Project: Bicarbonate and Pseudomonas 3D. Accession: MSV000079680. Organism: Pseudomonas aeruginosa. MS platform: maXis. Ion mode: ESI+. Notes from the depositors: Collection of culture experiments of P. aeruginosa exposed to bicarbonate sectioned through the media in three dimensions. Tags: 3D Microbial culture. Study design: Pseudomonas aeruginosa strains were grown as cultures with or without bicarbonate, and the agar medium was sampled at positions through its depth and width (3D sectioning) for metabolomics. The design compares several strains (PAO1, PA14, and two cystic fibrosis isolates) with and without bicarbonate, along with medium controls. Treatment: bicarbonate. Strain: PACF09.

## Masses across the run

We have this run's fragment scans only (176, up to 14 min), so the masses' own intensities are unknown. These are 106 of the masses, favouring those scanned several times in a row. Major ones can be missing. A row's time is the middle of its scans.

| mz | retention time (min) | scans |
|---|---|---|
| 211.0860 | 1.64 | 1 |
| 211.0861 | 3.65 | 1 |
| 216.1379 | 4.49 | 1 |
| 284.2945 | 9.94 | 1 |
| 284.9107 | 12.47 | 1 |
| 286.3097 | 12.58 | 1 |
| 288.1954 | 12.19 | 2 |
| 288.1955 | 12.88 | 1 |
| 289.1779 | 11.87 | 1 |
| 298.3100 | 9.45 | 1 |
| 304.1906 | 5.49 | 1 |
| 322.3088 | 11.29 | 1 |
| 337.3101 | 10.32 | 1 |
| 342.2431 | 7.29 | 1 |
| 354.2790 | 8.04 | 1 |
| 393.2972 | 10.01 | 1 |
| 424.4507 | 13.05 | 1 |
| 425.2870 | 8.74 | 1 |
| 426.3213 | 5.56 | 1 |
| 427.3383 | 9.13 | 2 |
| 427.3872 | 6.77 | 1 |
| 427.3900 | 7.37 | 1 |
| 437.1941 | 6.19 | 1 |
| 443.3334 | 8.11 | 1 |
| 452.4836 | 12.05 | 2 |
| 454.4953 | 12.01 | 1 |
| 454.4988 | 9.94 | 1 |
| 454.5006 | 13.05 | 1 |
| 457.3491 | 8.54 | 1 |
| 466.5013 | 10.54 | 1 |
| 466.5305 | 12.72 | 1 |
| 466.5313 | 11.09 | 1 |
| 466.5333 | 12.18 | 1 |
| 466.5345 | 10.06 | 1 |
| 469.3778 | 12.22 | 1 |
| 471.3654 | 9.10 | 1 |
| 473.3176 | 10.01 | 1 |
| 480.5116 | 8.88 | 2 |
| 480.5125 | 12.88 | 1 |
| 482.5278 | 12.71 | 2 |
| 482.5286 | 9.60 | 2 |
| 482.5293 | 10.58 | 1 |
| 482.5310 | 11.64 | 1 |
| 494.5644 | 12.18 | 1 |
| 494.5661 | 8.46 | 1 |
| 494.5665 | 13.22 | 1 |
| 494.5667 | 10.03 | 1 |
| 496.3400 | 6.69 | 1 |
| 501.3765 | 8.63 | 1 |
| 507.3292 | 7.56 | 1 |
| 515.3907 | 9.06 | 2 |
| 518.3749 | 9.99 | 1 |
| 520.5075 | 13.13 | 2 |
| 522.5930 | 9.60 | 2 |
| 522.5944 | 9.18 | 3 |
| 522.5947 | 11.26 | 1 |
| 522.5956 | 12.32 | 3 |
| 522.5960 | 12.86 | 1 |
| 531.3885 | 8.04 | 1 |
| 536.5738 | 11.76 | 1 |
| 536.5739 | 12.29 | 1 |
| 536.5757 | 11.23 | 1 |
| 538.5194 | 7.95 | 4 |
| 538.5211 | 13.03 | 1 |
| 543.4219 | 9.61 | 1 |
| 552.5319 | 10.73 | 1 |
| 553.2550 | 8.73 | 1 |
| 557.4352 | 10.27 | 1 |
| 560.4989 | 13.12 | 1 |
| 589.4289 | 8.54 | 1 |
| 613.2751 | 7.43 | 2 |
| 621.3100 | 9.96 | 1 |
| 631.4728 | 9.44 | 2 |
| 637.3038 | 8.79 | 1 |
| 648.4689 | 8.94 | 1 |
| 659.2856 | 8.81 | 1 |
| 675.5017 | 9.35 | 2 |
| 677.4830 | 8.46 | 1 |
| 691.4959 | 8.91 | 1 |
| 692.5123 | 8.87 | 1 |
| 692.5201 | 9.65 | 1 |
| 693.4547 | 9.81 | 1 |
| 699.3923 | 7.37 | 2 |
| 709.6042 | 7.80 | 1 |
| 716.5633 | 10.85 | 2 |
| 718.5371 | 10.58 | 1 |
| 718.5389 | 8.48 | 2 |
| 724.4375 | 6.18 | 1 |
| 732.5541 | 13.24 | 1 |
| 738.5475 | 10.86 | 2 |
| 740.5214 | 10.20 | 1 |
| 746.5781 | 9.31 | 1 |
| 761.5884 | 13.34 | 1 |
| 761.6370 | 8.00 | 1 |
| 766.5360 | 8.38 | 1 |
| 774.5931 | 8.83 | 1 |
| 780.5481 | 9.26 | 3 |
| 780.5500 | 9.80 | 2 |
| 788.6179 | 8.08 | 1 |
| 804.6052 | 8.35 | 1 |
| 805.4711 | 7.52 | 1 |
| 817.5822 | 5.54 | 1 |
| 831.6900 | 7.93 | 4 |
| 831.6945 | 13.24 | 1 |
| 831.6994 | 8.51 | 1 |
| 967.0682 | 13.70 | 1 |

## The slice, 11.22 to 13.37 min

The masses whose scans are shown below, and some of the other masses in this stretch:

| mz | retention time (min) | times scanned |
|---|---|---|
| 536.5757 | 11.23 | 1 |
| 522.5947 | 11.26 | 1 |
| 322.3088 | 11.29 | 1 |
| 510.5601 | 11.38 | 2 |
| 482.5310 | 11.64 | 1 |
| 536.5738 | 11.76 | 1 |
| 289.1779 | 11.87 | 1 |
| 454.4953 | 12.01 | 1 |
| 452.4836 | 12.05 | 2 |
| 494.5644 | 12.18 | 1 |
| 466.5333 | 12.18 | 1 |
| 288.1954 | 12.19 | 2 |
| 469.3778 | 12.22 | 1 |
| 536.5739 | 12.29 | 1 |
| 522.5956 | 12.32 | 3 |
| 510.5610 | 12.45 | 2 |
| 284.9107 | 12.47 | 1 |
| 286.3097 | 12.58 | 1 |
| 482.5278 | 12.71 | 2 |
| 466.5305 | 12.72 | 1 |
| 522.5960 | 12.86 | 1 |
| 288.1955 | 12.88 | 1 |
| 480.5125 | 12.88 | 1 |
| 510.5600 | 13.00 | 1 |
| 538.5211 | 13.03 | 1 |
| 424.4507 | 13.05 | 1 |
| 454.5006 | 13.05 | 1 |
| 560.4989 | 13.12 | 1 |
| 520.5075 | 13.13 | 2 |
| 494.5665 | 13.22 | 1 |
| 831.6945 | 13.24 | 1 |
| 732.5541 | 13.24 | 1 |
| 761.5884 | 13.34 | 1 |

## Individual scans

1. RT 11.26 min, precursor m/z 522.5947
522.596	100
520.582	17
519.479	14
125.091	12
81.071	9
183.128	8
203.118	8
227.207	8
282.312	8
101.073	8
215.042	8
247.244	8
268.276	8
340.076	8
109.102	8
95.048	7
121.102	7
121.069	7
Ion formula probably C36H76N+. A better scan would help confirm this.

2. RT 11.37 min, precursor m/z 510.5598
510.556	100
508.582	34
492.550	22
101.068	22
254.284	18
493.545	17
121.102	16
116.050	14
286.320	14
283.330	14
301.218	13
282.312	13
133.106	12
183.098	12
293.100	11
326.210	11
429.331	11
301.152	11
Ion formula probably C34H72NO+. A better scan would help confirm this.

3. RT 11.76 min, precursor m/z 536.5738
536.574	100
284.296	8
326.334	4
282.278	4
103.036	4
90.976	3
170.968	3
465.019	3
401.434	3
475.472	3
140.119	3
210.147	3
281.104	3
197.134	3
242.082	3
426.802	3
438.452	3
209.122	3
Ion formula probably C36H74NO+. A better scan would help confirm this.

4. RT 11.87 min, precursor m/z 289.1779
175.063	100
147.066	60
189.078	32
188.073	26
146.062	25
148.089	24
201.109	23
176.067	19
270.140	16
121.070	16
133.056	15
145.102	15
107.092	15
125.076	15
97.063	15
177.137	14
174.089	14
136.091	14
Unassigned.

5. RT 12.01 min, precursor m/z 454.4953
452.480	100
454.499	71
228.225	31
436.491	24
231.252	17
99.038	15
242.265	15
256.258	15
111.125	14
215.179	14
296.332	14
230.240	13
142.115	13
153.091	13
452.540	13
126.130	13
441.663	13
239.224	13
Ion formula probably C30H64NO+. A better scan would help confirm this. Much of the strong signal is not assigned to this ion.

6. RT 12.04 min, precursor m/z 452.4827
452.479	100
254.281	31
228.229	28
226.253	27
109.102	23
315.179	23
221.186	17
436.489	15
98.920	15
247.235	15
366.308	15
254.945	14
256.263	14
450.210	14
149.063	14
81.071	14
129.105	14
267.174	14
Ion formula probably C30H62NO+. A better scan would help confirm this. Much of the strong signal is not assigned to this ion.

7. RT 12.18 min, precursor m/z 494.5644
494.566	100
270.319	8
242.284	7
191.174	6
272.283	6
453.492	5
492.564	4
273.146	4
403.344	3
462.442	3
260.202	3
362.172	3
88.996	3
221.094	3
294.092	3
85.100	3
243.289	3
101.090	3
Ion formula probably C34H72N+. A better scan would help confirm this.

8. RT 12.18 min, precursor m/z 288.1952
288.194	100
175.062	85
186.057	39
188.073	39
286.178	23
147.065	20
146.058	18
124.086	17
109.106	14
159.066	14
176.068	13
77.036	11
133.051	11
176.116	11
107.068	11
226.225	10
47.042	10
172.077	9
The ion is C18H26NO2+.

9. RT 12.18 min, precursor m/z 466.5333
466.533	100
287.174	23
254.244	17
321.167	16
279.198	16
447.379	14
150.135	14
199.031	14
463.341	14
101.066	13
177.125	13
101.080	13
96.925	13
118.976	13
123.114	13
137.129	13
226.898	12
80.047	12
Ion formula probably C32H68N+. A better scan would help confirm this. Much of the strong signal is not assigned to this ion.

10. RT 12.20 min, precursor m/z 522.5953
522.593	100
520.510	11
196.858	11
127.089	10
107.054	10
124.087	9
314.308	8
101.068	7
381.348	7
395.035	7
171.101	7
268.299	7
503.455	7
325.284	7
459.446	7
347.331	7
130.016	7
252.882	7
Ion formula probably C36H76N+. A better scan would help confirm this.

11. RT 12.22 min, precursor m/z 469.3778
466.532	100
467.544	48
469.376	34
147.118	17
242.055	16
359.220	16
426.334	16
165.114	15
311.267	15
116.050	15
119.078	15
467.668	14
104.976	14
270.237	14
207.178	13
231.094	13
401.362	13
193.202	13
Low-mass fragments fit 147.118 C11H15+, 116.050 C8H6N+.

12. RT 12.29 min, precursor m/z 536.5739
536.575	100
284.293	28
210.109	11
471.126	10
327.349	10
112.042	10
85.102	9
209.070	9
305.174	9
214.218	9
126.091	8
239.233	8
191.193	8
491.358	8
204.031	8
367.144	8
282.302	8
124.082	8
Low-mass fragments fit 85.102 C6H13+.

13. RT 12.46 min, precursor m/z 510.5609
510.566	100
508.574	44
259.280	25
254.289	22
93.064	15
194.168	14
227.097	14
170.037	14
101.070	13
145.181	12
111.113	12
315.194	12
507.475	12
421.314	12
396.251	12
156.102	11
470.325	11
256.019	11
Low-mass fragments fit 101.070 C4H9N2O+.

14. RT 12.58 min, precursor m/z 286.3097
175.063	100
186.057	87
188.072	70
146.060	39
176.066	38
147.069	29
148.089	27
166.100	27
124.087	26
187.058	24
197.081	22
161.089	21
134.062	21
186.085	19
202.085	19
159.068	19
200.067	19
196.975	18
Unassigned.

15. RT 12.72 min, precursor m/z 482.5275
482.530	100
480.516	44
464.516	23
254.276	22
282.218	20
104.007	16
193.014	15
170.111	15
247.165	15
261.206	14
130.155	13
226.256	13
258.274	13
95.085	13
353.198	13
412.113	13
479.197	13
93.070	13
Ion formula probably C32H68NO+. A better scan would help confirm this. Much of the strong signal is not assigned to this ion.

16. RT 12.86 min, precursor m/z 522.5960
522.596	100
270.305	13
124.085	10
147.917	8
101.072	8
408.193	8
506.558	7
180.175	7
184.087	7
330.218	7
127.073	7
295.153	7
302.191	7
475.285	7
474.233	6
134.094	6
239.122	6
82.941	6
Ion formula probably C36H76N+. A better scan would help confirm this.

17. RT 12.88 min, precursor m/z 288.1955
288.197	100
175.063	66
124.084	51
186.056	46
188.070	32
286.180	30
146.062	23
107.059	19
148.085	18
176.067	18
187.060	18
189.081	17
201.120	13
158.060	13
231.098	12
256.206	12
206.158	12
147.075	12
The ion is C18H26NO2+. Much of the strong signal is not assigned to this ion.

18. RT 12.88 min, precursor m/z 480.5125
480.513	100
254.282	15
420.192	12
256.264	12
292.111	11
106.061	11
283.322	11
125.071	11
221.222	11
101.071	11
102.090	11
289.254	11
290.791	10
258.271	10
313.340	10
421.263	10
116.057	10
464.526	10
Ion formula probably C32H66NO+. A better scan would help confirm this.

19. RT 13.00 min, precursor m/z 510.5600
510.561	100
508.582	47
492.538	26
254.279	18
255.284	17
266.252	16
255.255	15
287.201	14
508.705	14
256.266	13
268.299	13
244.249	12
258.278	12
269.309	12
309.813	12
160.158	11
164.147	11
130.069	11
Ion formula probably C34H72NO+. Much of the strong signal is not assigned to this ion.

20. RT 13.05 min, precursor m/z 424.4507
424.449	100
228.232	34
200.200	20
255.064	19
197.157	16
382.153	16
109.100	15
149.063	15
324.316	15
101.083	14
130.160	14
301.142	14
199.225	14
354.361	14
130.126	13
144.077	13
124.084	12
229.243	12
Ion formula probably C28H58NO+. Much of the strong signal is not assigned to this ion.

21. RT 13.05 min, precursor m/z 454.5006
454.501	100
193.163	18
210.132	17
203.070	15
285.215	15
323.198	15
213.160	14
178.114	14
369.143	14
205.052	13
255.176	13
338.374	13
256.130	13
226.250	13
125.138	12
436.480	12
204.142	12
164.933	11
Ion formula probably C30H64NO+. A better scan would help confirm this. Much of the strong signal is not assigned to this ion.

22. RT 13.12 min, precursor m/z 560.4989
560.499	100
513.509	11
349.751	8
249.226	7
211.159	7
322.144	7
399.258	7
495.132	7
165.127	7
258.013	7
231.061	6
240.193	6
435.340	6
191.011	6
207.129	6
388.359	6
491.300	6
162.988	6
The ion is C34H67NNaO3+. Another ion of the same compound would help confirm this.

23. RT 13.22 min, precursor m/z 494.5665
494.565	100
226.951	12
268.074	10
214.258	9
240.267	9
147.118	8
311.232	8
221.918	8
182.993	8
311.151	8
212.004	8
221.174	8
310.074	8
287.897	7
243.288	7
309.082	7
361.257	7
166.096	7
Ion formula probably C34H72N+.

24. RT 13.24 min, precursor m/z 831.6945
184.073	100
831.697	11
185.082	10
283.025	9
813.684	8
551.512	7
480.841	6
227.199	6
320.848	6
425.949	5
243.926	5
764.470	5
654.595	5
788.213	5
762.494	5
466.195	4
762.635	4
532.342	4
Ion C47H96N2O7P+, likely [M+H]+ of C47H95N2O7P; structure open. (p = 0.76). Likely class: Glycerophospholipids.
Assigned peaks:
  184.073 = C5H15NO4P+
  185.082 = C9H13O4+
  227.199 = C14H27O2+
  551.512 = C34H67N2O3+
  654.595 = C40H81NO3P+
  762.635 = C43H89NO7P+ (C4H7N lost)
  813.684 = C47H94N2O6P+ (H2O lost)
  831.697 = C47H96N2O7P+ precursor

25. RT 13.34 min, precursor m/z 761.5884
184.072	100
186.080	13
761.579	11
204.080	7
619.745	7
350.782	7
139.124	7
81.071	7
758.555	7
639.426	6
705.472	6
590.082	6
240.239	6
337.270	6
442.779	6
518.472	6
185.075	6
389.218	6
Low-mass fragments fit 139.124 C8H15N2+, 81.071 C6H9+.

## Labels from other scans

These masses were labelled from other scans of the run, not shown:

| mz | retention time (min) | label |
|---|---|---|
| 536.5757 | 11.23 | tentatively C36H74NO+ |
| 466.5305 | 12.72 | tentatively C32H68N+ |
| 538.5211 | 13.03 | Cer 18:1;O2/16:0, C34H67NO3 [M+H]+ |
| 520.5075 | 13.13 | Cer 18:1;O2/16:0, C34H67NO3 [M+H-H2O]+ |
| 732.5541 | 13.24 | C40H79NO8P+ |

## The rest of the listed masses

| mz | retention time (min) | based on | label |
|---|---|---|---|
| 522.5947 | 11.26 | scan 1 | tentatively C36H76N+ |
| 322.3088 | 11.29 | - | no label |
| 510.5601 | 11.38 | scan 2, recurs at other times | tentatively C34H72NO+ (perhaps background, or a peak's tail) |
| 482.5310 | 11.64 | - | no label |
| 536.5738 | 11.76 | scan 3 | tentatively C36H74NO+ |
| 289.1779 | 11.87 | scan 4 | no label |
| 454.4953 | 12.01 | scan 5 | tentatively C30H64NO+ (the spectrum may be mixed) |
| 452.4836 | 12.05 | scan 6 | tentatively C30H62NO+ (the spectrum may be mixed) |
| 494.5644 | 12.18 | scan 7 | tentatively C34H72N+ |
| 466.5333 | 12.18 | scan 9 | tentatively C32H68N+ (the spectrum may be mixed) |
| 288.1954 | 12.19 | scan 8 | probably C18H26NO2+ |
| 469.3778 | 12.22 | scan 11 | no label |
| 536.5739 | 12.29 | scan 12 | no label |
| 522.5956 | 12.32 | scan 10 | tentatively C36H76N+ |
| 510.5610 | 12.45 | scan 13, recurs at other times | no label (perhaps background, or a peak's tail) |
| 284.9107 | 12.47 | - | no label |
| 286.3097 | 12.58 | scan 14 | no label |
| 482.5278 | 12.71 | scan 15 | tentatively C32H68NO+ (the spectrum may be mixed) |
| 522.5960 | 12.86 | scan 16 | tentatively C36H76N+ |
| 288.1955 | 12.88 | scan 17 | probably C18H26NO2+ (the spectrum may be mixed) |
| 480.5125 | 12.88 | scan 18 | tentatively C32H66NO+ |
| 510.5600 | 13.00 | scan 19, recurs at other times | tentatively C34H72NO+ (the spectrum may be mixed) (perhaps background, or a peak's tail) |
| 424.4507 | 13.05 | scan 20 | tentatively C28H58NO+ (the spectrum may be mixed) |
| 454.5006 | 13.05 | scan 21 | tentatively C30H64NO+ (the spectrum may be mixed) |
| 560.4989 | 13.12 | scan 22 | probably C34H67NNaO3+ |
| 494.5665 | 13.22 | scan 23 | tentatively C34H72N+ |
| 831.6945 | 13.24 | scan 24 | probably C47H95N2O7P [M+H]+ |
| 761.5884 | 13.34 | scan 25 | no label |